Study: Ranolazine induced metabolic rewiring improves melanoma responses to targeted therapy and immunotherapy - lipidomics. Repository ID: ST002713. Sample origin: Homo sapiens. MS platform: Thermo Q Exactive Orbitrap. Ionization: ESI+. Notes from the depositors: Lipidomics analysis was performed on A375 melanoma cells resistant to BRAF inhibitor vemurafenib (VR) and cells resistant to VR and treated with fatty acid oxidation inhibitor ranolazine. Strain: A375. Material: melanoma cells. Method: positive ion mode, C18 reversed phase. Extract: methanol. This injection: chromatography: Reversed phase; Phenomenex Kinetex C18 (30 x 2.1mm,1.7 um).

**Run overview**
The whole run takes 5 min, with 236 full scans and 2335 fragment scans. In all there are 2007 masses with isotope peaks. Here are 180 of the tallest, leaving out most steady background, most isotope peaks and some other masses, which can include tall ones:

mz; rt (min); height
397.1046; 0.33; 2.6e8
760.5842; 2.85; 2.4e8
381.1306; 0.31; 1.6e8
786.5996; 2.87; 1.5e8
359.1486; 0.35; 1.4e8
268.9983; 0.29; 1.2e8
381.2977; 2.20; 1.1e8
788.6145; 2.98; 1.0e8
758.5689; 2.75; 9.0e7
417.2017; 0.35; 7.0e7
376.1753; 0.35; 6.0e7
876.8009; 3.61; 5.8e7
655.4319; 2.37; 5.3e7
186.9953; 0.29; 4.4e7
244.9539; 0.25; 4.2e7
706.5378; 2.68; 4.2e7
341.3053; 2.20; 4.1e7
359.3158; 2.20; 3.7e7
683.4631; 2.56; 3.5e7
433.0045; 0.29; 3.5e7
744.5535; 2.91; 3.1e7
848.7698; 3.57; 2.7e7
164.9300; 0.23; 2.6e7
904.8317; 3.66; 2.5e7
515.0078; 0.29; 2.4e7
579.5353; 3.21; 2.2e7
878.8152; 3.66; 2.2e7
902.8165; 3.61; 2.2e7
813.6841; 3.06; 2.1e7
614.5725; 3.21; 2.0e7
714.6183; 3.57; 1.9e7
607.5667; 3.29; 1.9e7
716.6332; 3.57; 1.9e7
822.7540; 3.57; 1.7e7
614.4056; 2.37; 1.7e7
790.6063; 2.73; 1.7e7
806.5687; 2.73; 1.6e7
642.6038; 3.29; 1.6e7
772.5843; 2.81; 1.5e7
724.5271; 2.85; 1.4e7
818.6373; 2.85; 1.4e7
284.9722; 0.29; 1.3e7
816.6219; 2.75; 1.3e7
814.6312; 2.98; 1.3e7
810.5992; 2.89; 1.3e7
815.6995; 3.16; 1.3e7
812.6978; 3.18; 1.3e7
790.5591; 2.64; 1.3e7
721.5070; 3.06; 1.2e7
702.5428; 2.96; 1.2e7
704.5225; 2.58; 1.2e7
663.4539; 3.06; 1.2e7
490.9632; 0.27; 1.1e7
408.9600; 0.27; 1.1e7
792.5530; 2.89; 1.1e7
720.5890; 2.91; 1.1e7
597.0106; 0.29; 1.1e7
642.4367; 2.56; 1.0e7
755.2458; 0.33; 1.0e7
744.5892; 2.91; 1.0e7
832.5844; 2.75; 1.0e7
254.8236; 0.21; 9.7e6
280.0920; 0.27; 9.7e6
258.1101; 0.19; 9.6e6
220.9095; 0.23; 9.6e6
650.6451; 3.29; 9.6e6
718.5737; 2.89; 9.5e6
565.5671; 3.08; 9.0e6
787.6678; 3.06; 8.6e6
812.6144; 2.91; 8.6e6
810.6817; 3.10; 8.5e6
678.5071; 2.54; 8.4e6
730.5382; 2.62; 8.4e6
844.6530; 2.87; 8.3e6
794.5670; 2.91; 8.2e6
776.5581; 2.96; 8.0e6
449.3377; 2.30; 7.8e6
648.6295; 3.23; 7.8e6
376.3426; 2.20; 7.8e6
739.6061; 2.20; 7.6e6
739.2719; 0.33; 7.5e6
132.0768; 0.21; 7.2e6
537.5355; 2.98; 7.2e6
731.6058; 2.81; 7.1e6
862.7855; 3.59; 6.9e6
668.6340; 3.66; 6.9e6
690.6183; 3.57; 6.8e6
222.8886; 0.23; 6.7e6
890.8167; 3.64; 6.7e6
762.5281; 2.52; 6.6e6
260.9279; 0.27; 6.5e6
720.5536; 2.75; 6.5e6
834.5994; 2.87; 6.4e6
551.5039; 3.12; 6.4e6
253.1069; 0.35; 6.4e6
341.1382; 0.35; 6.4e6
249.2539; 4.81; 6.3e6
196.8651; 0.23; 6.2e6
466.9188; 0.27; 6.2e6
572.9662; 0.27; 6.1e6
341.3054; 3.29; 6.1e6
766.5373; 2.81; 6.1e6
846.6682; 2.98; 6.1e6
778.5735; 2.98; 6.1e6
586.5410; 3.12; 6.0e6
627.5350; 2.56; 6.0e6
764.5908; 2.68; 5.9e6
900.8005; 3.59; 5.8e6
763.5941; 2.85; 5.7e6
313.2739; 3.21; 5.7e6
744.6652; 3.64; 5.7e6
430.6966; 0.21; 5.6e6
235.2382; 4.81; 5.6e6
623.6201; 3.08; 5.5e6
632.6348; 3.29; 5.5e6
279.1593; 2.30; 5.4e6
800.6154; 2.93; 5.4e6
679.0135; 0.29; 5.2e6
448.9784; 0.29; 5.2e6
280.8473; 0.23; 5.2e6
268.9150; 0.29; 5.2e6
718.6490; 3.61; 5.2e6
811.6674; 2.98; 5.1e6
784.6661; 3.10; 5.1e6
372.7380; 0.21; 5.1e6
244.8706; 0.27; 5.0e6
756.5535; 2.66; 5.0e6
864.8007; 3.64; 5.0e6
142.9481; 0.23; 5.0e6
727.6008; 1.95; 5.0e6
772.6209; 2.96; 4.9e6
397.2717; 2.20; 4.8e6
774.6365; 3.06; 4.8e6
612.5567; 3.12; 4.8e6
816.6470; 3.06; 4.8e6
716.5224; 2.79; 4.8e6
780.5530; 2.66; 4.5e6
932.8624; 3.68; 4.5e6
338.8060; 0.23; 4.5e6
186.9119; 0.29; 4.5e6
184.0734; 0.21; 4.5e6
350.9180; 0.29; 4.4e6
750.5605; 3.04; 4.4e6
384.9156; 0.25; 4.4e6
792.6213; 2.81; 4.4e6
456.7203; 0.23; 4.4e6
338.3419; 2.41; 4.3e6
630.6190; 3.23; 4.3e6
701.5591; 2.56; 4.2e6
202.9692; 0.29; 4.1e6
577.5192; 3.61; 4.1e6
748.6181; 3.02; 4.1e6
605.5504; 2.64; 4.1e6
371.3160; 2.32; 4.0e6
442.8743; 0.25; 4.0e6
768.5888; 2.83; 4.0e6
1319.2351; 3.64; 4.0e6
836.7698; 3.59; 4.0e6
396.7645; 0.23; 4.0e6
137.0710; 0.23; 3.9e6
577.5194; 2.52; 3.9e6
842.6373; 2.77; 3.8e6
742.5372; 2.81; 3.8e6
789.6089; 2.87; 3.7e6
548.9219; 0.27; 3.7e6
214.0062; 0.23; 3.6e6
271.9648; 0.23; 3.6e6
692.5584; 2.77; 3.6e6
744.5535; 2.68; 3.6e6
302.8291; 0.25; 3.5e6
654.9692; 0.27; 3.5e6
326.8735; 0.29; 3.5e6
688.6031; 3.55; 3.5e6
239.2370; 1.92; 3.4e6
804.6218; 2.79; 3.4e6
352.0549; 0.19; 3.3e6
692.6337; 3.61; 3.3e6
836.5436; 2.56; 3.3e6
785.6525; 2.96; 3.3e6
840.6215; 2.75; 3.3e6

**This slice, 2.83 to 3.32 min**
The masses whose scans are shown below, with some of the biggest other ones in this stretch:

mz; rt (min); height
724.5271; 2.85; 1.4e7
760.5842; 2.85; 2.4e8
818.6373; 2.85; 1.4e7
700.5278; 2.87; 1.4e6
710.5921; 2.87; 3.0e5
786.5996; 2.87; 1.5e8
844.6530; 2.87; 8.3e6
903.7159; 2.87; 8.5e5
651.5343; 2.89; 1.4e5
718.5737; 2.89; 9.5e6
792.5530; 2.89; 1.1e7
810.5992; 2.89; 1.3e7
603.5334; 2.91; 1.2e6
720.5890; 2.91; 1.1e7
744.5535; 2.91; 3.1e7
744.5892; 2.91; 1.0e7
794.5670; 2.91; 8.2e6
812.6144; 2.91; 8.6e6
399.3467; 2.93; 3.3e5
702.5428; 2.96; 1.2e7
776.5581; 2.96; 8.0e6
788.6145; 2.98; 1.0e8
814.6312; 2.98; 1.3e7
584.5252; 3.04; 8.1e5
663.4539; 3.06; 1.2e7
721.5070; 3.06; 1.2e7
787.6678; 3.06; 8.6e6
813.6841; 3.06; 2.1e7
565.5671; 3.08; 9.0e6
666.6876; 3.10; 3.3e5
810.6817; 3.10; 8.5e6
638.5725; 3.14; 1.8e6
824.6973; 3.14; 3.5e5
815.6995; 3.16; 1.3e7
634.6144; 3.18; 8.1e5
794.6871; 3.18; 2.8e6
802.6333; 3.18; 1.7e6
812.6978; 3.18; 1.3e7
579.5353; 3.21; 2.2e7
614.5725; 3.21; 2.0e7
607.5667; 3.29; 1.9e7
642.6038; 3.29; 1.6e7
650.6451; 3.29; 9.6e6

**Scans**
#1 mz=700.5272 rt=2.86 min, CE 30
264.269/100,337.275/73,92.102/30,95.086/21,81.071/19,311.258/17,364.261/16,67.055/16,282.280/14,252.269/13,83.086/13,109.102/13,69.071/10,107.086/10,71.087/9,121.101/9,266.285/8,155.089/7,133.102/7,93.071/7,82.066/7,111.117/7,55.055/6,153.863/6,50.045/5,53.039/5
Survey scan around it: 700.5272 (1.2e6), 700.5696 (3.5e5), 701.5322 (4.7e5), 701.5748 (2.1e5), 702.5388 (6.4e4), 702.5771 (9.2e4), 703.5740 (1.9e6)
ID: Ion formula C39H75NO7P+; adduct and structure open.

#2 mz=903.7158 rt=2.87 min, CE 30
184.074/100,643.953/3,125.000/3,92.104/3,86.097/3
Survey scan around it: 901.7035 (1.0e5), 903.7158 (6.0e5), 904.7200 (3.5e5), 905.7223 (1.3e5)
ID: Ion C50H100N2O9P+, likely [M+NH4]+ of C50H96NO9P; structure open.

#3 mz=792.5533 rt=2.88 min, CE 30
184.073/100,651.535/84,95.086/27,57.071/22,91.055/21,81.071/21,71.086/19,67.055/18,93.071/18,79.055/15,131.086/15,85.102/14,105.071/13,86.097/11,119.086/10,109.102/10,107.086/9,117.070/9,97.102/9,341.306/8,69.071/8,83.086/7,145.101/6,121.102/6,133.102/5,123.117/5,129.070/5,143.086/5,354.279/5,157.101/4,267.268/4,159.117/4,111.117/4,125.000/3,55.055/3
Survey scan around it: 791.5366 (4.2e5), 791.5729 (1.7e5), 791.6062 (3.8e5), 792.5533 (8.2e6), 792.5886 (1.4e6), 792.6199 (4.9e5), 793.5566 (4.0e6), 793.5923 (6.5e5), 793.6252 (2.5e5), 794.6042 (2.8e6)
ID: Ion formula probably C45H79NO8P+.

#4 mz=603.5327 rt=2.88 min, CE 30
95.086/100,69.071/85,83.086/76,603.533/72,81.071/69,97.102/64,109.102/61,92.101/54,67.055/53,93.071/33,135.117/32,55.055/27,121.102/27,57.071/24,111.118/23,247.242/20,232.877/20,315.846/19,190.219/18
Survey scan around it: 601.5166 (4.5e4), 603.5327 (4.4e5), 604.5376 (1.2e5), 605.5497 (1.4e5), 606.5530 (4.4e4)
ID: Ranked ion formulas (unconfirmed): C39H71O4+ 0.28. Low-mass fragments fit 97.102 C7H13+, 95.086 C7H11+, 83.086 C6H11+, 81.071 C6H9+, 69.071 C5H9+.

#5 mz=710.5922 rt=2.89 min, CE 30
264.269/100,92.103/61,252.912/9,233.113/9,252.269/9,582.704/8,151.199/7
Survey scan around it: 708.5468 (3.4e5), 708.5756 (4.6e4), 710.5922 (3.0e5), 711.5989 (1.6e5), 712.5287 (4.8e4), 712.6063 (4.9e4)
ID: Ion formula probably C42H80NO7+. This scan alone may not settle the call.

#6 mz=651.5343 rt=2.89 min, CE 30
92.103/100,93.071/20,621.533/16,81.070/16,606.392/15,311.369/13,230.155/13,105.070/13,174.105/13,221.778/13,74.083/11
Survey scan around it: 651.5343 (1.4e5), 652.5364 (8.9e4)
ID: Low-mass fragments fit 93.071 C7H9+, 81.070 C6H9+.

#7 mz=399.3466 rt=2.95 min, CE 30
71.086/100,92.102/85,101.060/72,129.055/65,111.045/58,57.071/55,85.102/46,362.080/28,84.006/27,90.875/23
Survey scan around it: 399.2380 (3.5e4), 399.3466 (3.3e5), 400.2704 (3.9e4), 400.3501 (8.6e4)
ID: Ion C24H47O4+, likely [M+H]+ of C24H46O4; structure open. Class: Fatty Acyls.
Structure candidates for C24H46O4 [M+H]+, most likely first: bis(7-methyloctyl) hexanedioate, CC(C)CCCCCCOC(=O)CCCCC(=O)OCCCCCCC(C)C (16%); dinonyl hexanedioate, CCCCCCCCCOC(=O)CCCCC(=O)OCCCCCCCCC (3%); other (81%)

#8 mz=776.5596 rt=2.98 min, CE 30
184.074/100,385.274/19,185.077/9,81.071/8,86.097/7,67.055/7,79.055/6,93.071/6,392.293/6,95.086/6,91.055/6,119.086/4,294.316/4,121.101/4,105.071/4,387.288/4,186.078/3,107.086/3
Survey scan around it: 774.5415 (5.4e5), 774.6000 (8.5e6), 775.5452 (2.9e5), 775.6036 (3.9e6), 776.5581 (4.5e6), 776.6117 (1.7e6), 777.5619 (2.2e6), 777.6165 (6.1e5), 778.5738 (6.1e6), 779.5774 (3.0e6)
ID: Ion formula probably C45H79NO7P+.

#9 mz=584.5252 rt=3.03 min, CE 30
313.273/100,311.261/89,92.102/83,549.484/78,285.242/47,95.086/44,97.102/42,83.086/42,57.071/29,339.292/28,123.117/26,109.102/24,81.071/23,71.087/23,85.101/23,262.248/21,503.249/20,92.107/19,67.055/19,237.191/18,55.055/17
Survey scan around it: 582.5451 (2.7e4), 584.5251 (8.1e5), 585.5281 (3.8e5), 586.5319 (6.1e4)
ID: Ion formula C35H70NO5+; adduct and structure open.

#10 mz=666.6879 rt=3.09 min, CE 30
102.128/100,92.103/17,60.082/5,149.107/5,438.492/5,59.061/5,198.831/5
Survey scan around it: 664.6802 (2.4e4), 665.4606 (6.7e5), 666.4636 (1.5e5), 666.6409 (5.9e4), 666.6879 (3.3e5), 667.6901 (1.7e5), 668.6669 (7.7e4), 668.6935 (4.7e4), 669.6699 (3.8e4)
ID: Ranked ion formulas (unconfirmed): C42H88N3O2+ 0.25. Low-mass fragments fit 102.128 C6H16N+, 60.082 C3H10N+.

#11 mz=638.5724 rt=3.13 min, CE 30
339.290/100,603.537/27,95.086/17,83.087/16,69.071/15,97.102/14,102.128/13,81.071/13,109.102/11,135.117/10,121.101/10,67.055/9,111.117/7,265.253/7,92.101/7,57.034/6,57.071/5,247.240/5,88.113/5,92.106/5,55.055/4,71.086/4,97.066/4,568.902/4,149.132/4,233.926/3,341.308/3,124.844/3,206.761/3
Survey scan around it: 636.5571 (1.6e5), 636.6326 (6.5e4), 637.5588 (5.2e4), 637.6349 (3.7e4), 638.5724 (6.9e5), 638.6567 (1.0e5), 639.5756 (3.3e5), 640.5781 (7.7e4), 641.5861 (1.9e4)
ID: Ion formula C39H76NO5+; adduct and structure open. Class: Glycerolipids.

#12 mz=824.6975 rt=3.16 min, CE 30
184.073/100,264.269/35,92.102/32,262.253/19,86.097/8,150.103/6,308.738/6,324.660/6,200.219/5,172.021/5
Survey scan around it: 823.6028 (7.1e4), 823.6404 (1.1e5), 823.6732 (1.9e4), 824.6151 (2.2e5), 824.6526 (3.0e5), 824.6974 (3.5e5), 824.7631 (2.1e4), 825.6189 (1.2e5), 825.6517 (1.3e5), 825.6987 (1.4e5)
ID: Low-mass fragments fit 150.103 C8H12N3+, 86.097 C5H12N+. The spectrum may be mixed.

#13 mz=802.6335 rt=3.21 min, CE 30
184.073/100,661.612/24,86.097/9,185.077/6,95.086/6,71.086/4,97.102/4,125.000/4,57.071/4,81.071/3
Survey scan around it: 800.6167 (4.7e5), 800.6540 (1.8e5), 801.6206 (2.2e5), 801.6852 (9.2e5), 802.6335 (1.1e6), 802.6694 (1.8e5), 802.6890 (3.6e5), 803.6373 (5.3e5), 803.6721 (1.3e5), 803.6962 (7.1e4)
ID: Assigned product ions: 95.086 C7H11+, 86.097 C5H12N+. Ion formula C45H89NO8P+; adduct and structure open. Class: Glycerophospholipids.

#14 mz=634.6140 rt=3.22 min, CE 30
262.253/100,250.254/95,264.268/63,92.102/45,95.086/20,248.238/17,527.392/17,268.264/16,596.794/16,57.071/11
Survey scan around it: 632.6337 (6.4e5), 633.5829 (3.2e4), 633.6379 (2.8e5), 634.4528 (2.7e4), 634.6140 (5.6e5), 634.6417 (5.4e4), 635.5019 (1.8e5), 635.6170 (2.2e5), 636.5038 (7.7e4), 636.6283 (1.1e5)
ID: Ion formula probably C41H80NO3+. This spectrum alone may not be enough to confirm it.

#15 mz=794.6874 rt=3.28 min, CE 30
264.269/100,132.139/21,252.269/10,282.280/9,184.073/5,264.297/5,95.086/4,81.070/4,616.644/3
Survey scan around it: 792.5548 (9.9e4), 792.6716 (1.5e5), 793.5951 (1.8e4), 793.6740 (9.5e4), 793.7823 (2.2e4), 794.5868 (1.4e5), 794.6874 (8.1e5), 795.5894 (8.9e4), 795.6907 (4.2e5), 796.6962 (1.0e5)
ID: Ion formula probably C48H92NO7+. Another ion of the same compound would help confirm this.

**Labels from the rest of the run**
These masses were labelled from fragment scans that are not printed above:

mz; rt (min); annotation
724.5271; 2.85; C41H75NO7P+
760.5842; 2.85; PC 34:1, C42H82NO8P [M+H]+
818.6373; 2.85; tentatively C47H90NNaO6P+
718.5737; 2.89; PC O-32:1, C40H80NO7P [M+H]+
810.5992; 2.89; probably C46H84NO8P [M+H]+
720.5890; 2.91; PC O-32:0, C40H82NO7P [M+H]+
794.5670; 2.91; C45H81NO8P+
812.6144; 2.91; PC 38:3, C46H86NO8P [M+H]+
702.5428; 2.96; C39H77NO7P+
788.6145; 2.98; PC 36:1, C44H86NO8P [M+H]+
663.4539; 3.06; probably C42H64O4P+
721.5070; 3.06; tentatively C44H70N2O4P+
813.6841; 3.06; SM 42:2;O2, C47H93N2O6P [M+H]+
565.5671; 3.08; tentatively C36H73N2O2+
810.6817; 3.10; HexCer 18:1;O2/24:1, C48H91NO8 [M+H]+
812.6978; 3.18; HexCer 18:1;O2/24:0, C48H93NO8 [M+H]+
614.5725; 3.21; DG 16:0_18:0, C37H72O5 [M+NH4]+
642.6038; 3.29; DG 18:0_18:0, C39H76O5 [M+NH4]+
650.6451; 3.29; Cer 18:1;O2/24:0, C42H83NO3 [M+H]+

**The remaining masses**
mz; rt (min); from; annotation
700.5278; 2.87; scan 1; C39H75NO7P+
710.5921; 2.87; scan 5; tentatively C42H80NO7+
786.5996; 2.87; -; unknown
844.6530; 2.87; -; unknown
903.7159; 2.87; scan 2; probably C50H96NO9P [M+NH4]+
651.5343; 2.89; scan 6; unknown
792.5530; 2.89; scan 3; tentatively C45H79NO8P+
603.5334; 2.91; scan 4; unknown
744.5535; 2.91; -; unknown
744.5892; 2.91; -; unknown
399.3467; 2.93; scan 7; probably C24H46O4 [M+H]+
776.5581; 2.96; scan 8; tentatively C45H79NO7P+
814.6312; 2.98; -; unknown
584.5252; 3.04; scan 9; C35H70NO5+
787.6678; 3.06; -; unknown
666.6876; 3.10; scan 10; unknown
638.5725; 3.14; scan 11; C39H76NO5+
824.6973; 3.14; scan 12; unknown
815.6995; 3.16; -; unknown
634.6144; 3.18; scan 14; tentatively C41H80NO3+
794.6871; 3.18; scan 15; tentatively C48H92NO7+
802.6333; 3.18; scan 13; C45H89NO8P+
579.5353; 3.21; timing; probably [M+H-H2O]+ of the molecule that gives 614.5725 (DG 16:0_18:0)
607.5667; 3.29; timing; probably [M+H-H2O]+ of the molecule that gives 642.6038 (DG 18:0_18:0)

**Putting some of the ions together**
- At 3.21 min, 2 masses probably come from one molecule, DG 16:0_18:0 (C37H72O5): 614.5725 [M+NH4]+ and 579.5353 [M+H-H2O]+.
- At 3.29 min, 2 masses probably come from one molecule, DG 18:0_18:0 (C39H76O5): 642.6038 [M+NH4]+ and 607.5667 [M+H-H2O]+.